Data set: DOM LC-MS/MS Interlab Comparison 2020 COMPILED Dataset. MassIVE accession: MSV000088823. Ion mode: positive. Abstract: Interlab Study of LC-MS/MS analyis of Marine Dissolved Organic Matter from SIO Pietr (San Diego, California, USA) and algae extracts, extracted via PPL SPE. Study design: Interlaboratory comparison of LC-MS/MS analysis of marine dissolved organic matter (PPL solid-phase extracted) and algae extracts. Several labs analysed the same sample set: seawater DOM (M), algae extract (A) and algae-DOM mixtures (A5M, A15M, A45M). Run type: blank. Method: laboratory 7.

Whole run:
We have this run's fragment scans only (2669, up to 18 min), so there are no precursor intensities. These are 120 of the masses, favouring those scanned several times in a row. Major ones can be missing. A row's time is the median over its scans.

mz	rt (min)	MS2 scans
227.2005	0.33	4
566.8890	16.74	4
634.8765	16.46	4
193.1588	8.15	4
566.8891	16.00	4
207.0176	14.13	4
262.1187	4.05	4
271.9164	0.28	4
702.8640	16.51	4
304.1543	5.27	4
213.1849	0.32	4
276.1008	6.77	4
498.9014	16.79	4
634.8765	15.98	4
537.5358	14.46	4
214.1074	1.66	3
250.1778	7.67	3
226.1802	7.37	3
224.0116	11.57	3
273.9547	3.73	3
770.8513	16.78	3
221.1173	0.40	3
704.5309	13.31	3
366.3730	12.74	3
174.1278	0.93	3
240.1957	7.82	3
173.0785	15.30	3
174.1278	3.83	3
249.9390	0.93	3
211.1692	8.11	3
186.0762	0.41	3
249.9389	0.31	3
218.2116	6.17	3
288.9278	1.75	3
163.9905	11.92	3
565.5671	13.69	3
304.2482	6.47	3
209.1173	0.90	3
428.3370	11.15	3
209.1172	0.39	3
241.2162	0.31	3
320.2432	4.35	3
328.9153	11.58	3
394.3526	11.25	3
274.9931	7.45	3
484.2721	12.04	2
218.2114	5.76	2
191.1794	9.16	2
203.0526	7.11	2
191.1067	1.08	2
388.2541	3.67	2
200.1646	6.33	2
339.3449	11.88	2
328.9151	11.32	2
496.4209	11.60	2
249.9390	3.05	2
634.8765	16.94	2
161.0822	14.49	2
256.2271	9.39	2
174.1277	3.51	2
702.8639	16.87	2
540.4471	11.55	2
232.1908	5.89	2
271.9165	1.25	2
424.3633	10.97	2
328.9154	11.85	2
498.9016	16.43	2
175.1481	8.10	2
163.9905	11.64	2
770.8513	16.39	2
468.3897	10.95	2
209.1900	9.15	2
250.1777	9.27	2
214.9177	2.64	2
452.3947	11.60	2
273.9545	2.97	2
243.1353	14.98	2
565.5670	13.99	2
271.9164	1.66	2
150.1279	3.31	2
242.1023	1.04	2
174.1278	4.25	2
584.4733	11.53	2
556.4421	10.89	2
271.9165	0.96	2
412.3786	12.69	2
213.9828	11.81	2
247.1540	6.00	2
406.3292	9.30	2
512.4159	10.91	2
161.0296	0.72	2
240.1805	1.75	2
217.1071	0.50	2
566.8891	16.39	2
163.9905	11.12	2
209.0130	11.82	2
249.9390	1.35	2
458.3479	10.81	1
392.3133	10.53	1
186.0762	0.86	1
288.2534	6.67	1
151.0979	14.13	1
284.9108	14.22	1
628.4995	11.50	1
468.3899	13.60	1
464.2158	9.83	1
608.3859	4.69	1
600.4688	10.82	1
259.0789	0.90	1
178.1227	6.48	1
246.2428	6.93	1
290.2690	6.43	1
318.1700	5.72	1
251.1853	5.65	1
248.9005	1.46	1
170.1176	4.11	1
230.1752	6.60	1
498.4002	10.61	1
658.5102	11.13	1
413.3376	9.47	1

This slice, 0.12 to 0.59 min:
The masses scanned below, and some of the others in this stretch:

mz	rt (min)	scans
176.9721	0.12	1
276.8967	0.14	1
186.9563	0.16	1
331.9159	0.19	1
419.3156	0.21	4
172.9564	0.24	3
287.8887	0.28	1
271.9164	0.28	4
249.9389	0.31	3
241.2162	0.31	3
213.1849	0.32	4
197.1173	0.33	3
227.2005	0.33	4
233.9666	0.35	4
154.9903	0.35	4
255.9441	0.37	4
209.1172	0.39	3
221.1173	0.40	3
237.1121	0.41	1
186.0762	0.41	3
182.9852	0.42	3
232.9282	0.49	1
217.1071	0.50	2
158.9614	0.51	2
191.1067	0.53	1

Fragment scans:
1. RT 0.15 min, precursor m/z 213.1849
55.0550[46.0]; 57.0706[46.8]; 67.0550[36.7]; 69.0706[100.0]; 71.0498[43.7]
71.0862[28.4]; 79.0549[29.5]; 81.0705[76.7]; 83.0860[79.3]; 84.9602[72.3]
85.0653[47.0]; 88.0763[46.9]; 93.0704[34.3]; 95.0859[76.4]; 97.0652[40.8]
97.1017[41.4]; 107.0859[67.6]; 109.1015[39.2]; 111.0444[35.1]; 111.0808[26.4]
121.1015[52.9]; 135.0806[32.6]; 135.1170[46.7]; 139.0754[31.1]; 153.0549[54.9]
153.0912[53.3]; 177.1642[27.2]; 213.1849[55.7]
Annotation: Likely formula C13H24O2 ([M+H]+, ion C13H25O2+). Confidence 0.98.
Fragment ions: 55.0550 = C4H7+; 57.0706 = C4H9+; 67.0550 = C5H7+; 69.0706 = C5H9+; 71.0498 = C4H7O+; 71.0862 = C5H11+; 79.0549 = C6H7+; 81.0705 = C6H9+; 83.0860 = C6H11+; 85.0653 = C5H9O+; 93.0704 = C7H9+; 95.0859 = C7H11+; 97.0652 = C6H9O+; 97.1017 = C7H13+; 107.0859 = C8H11+; 109.1015 = C8H13+; 111.0808 = C7H11O+; 135.1170 = C10H15+; 177.1642 = C13H21+ (2 H2O lost); 213.1849 = C13H25O2+ precursor

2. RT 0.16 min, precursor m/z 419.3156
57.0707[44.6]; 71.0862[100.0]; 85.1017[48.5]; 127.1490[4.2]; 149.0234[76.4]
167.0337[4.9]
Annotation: Composition C26H43O4+; not identified further. Confidence 1.00. Class: Benzene and substituted derivatives.
Fragment ions: 57.0707 = C4H9+; 71.0862 = C5H11+; 85.1017 = C6H13+; 127.1490 = C9H19+; 149.0234 = C8H5O3+; 167.0337 = C8H7O4+

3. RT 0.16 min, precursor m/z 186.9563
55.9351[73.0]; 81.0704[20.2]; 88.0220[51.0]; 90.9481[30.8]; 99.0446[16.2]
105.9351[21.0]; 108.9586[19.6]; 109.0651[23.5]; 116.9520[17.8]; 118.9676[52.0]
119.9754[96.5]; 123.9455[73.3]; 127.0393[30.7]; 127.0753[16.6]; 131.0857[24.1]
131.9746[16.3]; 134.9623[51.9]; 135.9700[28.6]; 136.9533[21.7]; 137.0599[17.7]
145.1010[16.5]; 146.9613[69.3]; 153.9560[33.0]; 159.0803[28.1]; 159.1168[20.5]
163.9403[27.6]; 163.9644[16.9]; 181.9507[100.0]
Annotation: Reads as inorganic or metal-containing ion. Confidence 0.80.

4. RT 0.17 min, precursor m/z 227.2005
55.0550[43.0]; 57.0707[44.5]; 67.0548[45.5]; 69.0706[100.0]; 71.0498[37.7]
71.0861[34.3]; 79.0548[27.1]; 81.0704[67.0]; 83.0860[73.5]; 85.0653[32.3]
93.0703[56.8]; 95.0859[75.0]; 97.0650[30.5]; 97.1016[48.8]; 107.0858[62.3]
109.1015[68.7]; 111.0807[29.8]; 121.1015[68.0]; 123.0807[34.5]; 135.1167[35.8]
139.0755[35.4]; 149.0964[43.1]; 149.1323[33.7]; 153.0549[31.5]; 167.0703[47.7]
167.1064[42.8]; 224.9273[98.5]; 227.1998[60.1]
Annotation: Likely formula C14H26O2 ([M+H]+, ion C14H27O2+). Confidence 0.97.
Fragment ions: 55.0550 = C4H7+; 57.0707 = C4H9+; 67.0548 = C5H7+; 69.0706 = C5H9+; 71.0498 = C4H7O+; 71.0861 = C5H11+; 79.0548 = C6H7+; 81.0704 = C6H9+; 83.0860 = C6H11+; 85.0653 = C5H9O+; 93.0703 = C7H9+; 95.0859 = C7H11+; 97.0650 = C6H9O+; 97.1016 = C7H13+; 107.0858 = C8H11+; 109.1015 = C8H13+; 111.0807 = C7H11O+; 121.1015 = C9H13+; 123.0807 = C8H11O+; 149.1323 = C11H17+; 227.1998 = C14H27O2+ precursor

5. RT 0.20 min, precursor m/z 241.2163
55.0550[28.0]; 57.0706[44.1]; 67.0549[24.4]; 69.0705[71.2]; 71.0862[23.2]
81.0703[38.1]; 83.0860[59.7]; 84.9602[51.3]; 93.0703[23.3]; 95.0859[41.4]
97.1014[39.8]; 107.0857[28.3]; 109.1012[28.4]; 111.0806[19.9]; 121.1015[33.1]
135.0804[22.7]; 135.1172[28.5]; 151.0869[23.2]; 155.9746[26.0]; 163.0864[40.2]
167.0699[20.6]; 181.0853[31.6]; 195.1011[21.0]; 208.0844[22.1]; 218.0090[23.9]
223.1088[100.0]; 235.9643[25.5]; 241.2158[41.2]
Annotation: Likely formula C15H28O2 ([M+H]+, ion C15H29O2+). Confidence 0.87.
Fragment ions: 55.0550 = C4H7+; 57.0706 = C4H9+; 67.0549 = C5H7+; 69.0705 = C5H9+; 71.0862 = C5H11+; 81.0703 = C6H9+; 83.0860 = C6H11+; 93.0703 = C7H9+; 95.0859 = C7H11+; 97.1014 = C7H13+; 107.0857 = C8H11+; 109.1012 = C8H13+; 111.0806 = C7H11O+; 121.1015 = C9H13+; 241.2158 = C15H29O2+ precursor

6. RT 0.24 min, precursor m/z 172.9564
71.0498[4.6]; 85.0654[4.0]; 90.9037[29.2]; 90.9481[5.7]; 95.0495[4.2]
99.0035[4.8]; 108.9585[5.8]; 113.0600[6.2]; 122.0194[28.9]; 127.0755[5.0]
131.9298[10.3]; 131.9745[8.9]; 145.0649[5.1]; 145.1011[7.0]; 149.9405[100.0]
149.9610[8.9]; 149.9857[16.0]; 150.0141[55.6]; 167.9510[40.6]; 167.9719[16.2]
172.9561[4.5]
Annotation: Reads as iron adduct ion (FeC4H6N2Cl+). Confidence 0.94.

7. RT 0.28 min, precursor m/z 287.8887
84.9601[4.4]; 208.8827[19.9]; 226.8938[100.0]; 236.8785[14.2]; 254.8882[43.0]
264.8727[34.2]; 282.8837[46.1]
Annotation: Reads as inorganic or metal-containing ion. Confidence 0.80.

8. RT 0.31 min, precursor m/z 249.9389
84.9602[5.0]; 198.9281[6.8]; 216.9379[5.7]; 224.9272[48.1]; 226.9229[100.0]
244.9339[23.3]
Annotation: Reads as inorganic or metal-containing ion. Confidence 0.80.

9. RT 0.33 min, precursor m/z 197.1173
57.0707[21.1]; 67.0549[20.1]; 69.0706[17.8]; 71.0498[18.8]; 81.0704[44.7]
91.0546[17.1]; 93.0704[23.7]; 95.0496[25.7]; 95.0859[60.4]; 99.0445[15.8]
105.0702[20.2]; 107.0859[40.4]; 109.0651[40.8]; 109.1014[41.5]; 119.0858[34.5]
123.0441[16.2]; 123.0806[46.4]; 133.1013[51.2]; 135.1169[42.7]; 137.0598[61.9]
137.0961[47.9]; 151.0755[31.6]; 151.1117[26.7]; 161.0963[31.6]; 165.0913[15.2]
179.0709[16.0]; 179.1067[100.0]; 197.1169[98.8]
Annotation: Likely formula C11H16O3 ([M+H]+, ion C11H17O3+). Confidence 0.75.
Chance of each structure for C11H16O3 [M+H]+: Loliolide, CC1(C)CC(O)CC2(C)OC(=O)C=C12: 0.14; none of these: 0.86
Fragment ions: 57.0707 = C4H9+; 67.0549 = C5H7+; 69.0706 = C5H9+; 71.0498 = C4H7O+; 81.0704 = C6H9+; 91.0546 = C7H7+; 93.0704 = C7H9+; 95.0496 = C6H7O+; 95.0859 = C7H11+; 99.0445 = C5H7O2+ (C6H10O lost); 105.0702 = C8H9+ (C3H8O3 lost); 107.0859 = C8H11+ (C3H6O3 lost); 109.0651 = C7H9O+ (C4H8O2 lost); 109.1014 = C8H13+ (C3H4O3 lost); 119.0858 = C9H11+ (C2H6O3 lost); 123.0441 = C7H7O2+ (C4H10O lost); 123.0806 = C8H11O+ (C3H6O2 lost); 133.1013 = C10H13+ (CH2O2 + H2O lost); 135.1169 = C10H15+ (CH2O3 lost); 137.0598 = C8H9O2+ (C3H8O lost); 137.0961 = C9H13O+ (C2H4O2 lost); 151.0755 = C9H11O2+ (C2H6O lost); 151.1117 = C10H15O+ (CH2O2 lost); 161.0963 = C11H13O+ (2 H2O lost); 165.0913 = C10H13O2+ (CH4O lost); 179.1067 = C11H15O2+ (H2O lost); 197.1169 = C11H17O3+ precursor

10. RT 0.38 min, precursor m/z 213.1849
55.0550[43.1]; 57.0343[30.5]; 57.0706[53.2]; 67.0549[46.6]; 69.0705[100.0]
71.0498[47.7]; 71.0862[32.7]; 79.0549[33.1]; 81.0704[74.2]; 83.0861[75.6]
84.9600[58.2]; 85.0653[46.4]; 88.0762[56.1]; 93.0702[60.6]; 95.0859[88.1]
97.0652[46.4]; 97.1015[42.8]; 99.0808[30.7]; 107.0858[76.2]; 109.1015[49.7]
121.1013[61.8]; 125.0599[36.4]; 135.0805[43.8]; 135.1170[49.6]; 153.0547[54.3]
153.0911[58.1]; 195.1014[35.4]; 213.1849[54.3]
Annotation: Likely formula C13H24O2 ([M+H]+, ion C13H25O2+). Confidence 0.98.
Fragment ions: 55.0550 = C4H7+; 57.0343 = C3H5O+; 57.0706 = C4H9+; 67.0549 = C5H7+; 69.0705 = C5H9+; 71.0498 = C4H7O+; 71.0862 = C5H11+; 79.0549 = C6H7+; 81.0704 = C6H9+; 83.0861 = C6H11+; 85.0653 = C5H9O+; 93.0702 = C7H9+; 95.0859 = C7H11+; 97.0652 = C6H9O+; 97.1015 = C7H13+; 99.0808 = C6H11O+; 107.0858 = C8H11+; 109.1015 = C8H13+; 135.1170 = C10H15+; 213.1849 = C13H25O2+ precursor

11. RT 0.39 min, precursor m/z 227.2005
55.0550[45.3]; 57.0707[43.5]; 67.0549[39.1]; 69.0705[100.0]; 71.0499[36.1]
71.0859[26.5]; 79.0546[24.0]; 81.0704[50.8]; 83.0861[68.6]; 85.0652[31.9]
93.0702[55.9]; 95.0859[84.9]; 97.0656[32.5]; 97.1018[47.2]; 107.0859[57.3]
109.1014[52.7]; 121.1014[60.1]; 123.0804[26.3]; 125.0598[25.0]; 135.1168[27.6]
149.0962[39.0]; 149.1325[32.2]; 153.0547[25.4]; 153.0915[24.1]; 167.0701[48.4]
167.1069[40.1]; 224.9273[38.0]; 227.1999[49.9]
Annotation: Likely formula C14H26O2 ([M+H]+, ion C14H27O2+). Confidence 0.98.
Fragment ions: 55.0550 = C4H7+; 57.0707 = C4H9+; 67.0549 = C5H7+; 69.0705 = C5H9+; 71.0499 = C4H7O+; 71.0859 = C5H11+; 79.0546 = C6H7+; 81.0704 = C6H9+; 83.0861 = C6H11+; 85.0652 = C5H9O+; 93.0702 = C7H9+; 95.0859 = C7H11+; 97.0656 = C6H9O+; 97.1018 = C7H13+; 107.0859 = C8H11+; 109.1014 = C8H13+; 121.1014 = C9H13+; 123.0804 = C8H11O+; 149.1325 = C11H17+; 227.1999 = C14H27O2+ precursor

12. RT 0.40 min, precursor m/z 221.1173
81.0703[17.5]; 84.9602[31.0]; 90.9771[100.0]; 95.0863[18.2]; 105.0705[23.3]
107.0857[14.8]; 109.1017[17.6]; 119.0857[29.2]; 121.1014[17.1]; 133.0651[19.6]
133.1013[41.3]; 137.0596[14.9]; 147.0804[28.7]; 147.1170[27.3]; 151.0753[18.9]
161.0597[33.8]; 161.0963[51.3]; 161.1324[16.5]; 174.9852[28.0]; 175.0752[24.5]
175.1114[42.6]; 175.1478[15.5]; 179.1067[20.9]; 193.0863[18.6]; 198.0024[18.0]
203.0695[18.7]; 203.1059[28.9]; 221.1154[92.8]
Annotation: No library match. No formula scored well. Precursor loses CH2O2 to 175.1114, C2H6O to 175.0752, C2H4O2 to 161.0963, C2H2O3 to 147.1170. Small ions: 161.0963 C11H13O+, 147.1170 C11H15+, 133.1013 C10H13+, 121.1014 C9H13+, 119.0857 C9H11+, 109.1017 C8H13+, 107.0857 C8H11+, 105.0705 C8H9+, 81.0703 C6H9+.

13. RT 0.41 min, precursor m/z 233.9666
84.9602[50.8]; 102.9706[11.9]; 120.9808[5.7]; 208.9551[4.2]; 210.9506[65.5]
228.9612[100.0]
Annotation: Reads as inorganic or metal-containing ion. Confidence 0.80.

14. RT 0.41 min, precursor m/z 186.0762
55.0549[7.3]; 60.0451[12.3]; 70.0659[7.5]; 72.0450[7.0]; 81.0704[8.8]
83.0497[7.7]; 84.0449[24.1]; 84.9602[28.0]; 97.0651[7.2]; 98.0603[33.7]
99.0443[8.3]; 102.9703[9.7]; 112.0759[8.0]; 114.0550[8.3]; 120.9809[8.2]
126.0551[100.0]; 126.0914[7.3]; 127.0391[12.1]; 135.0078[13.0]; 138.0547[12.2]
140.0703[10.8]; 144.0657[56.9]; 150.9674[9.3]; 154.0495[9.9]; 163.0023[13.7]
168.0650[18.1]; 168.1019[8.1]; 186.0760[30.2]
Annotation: Composition C8H12NO4+; not identified further. Confidence 0.99.
Fragment ions: 55.0549 = C4H7+; 60.0451 = C2H6NO+; 70.0659 = C4H8N+; 72.0450 = C3H6NO+; 81.0704 = C6H9+; 83.0497 = C5H7O+; 84.0449 = C4H6NO+; 97.0651 = C6H9O+ (C2H3NO3 lost); 98.0603 = C5H8NO+ (C3H4O3 lost); 99.0443 = C5H7O2+ (C3H5NO2 lost); 112.0759 = C6H10NO+ (C2H2O3 lost); 114.0550 = C5H8NO2+ (C3H4O2 lost); 126.0551 = C6H8NO2+ (C2H4O2 lost); 127.0391 = C6H7O3+ (C2H5NO lost); 138.0547 = C7H8NO2+ (CH4O2 lost); 140.0703 = C7H10NO2+ (CH2O2 lost); 144.0657 = C6H10NO3+ (C2H2O lost); 154.0495 = C7H8NO3+ (CH4O lost); 186.0760 = C8H12NO4+ precursor

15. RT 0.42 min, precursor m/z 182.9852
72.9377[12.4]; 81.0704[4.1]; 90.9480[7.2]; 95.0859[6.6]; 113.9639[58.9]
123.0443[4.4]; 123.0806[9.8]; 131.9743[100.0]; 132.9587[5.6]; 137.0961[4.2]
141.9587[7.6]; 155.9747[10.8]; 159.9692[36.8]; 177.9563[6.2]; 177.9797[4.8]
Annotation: Reads as iron adduct ion (FeC5H7N2O2+). A better scan would help confirm this. Confidence 0.89.

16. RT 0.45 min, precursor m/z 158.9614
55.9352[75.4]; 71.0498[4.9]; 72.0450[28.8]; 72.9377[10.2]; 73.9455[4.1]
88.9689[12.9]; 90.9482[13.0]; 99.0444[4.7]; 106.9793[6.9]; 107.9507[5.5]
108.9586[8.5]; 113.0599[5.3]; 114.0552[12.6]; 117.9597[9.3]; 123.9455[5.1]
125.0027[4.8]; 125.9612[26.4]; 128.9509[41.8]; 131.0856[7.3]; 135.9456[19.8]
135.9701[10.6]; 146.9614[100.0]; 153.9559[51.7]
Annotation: Reads as salt cluster ion. Confidence 0.97.

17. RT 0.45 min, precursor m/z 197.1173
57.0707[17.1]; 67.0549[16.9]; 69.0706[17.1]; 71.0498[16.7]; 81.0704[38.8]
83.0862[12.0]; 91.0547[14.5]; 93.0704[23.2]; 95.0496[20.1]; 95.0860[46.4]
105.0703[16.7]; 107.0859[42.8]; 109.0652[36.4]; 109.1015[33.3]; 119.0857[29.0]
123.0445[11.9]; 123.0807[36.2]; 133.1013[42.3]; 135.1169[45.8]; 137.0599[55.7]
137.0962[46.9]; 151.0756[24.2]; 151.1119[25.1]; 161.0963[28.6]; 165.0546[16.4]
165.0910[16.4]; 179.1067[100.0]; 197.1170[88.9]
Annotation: Likely formula C11H16O3 ([M+H]+, ion C11H17O3+). Confidence 0.75.
Chance of each structure for C11H16O3 [M+H]+: Loliolide, CC1(C)CC(O)CC2(C)OC(=O)C=C12: 0.14; none of these: 0.86
Fragment ions: 57.0707 = C4H9+; 67.0549 = C5H7+; 69.0706 = C5H9+; 71.0498 = C4H7O+; 81.0704 = C6H9+; 83.0862 = C6H11+; 91.0547 = C7H7+; 93.0704 = C7H9+; 95.0496 = C6H7O+; 95.0860 = C7H11+; 105.0703 = C8H9+ (C3H8O3 lost); 107.0859 = C8H11+ (C3H6O3 lost); 109.0652 = C7H9O+ (C4H8O2 lost); 109.1015 = C8H13+ (C3H4O3 lost); 119.0857 = C9H11+ (C2H6O3 lost); 123.0445 = C7H7O2+ (C4H10O lost); 123.0807 = C8H11O+ (C3H6O2 lost); 133.1013 = C10H13+ (CH2O2 + H2O lost); 135.1169 = C10H15+ (CH2O3 lost); 137.0599 = C8H9O2+ (C3H8O lost); 137.0962 = C9H13O+ (C2H4O2 lost); 151.0756 = C9H11O2+ (C2H6O lost); 151.1119 = C10H15O+ (CH2O2 lost); 161.0963 = C11H13O+ (2 H2O lost); 165.0910 = C10H13O2+ (CH4O lost); 179.1067 = C11H15O2+ (H2O lost); 197.1170 = C11H17O3+ precursor

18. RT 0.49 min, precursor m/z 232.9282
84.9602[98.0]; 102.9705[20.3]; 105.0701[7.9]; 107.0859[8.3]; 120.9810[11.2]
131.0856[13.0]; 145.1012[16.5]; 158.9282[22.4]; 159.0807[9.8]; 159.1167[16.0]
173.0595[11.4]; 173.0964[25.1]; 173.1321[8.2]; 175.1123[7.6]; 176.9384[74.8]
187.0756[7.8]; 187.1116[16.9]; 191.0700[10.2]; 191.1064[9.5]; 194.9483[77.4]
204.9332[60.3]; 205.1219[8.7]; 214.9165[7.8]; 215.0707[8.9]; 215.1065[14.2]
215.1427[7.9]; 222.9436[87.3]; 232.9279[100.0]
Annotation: Reads as inorganic or metal-containing ion. A better scan would help confirm this. Confidence 0.78.

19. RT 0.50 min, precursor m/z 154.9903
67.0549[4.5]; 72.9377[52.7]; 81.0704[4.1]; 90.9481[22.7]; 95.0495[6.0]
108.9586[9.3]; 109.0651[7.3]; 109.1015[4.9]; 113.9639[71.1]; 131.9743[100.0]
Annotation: Reads as inorganic or metal-containing ion. Confidence 0.80.

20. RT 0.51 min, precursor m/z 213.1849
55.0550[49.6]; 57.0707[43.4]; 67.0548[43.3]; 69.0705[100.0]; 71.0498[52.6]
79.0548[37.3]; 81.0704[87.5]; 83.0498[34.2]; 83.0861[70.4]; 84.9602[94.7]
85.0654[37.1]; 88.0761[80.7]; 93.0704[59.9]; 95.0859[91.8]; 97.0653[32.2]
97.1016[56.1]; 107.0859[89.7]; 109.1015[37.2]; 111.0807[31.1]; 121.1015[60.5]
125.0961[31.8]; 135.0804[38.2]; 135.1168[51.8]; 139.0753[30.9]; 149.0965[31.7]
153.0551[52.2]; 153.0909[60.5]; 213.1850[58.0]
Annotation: Likely formula C13H24O2 ([M+H]+, ion C13H25O2+). Confidence 0.98.
Fragment ions: 55.0550 = C4H7+; 57.0707 = C4H9+; 67.0548 = C5H7+; 69.0705 = C5H9+; 71.0498 = C4H7O+; 79.0548 = C6H7+; 81.0704 = C6H9+; 83.0498 = C5H7O+; 83.0861 = C6H11+; 85.0654 = C5H9O+; 93.0704 = C7H9+; 95.0859 = C7H11+; 97.0653 = C6H9O+; 97.1016 = C7H13+; 107.0859 = C8H11+; 109.1015 = C8H13+; 111.0807 = C7H11O+; 125.0961 = C8H13O+ (C5H12O lost); 135.1168 = C10H15+; 213.1850 = C13H25O2+ precursor

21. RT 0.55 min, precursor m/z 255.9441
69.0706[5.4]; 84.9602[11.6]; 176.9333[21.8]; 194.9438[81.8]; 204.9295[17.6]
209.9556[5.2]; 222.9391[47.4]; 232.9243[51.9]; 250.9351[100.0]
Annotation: Reads as inorganic or metal-containing ion. Confidence 0.80.

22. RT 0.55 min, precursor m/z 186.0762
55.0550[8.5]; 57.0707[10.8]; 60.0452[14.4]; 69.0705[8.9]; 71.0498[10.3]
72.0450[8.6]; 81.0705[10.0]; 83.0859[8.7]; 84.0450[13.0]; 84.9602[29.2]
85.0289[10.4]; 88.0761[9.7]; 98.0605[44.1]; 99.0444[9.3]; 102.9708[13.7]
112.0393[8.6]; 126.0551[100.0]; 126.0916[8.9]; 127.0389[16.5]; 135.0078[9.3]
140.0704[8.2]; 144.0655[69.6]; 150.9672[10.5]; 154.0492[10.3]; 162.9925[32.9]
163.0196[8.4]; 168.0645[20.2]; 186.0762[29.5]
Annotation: Composition C8H12NO4+; not identified further. Confidence 0.99.
Fragment ions: 55.0550 = C4H7+; 57.0707 = C4H9+; 60.0452 = C2H6NO+; 69.0705 = C5H9+; 71.0498 = C4H7O+; 72.0450 = C3H6NO+; 81.0705 = C6H9+; 83.0859 = C6H11+; 84.0450 = C4H6NO+; 85.0289 = C4H5O2+; 88.0761 = C4H10NO+ (C4H2O3 lost); 98.0605 = C5H8NO+ (C3H4O3 lost); 99.0444 = C5H7O2+ (C3H5NO2 lost); 112.0393 = C5H6NO2+ (C3H6O2 lost); 126.0551 = C6H8NO2+ (C2H4O2 lost); 127.0389 = C6H7O3+ (C2H5NO lost); 140.0704 = C7H10NO2+ (CH2O2 lost); 144.0655 = C6H10NO3+ (C2H2O lost); 186.0762 = C8H12NO4+ precursor

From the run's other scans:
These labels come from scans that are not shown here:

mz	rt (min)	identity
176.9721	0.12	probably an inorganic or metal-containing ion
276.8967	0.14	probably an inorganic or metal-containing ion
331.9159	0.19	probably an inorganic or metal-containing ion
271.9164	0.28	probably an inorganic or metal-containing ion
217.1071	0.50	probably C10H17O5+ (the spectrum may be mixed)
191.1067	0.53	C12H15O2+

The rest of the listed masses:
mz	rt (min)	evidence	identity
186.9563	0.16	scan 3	probably an inorganic or metal-containing ion
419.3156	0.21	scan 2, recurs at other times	C26H43O4+ (perhaps background, or a peak's tail)
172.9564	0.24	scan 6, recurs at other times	probably an iron adduct ion (perhaps background, or a peak's tail)
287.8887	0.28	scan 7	probably an inorganic or metal-containing ion
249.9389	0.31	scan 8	probably an inorganic or metal-containing ion
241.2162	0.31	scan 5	probably C15H28O2 [M+H]+
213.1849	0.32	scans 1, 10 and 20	probably C13H24O2 [M+H]+
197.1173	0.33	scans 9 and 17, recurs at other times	probably C11H16O3 [M+H]+ (perhaps background, or a peak's tail)
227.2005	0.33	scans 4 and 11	probably C14H26O2 [M+H]+
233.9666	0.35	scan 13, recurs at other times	probably an inorganic or metal-containing ion (perhaps background, or a peak's tail)
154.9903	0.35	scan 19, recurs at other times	probably an inorganic or metal-containing ion (perhaps background, or a peak's tail)
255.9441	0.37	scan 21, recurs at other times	probably an inorganic or metal-containing ion (perhaps background, or a peak's tail)
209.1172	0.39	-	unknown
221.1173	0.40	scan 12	unknown
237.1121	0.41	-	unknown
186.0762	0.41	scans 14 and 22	C8H12NO4+
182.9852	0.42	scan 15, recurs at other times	probably an iron adduct ion (perhaps background, or a peak's tail)
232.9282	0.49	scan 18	probably an inorganic or metal-containing ion
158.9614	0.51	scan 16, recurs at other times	probably a salt cluster ion (perhaps background, or a peak's tail)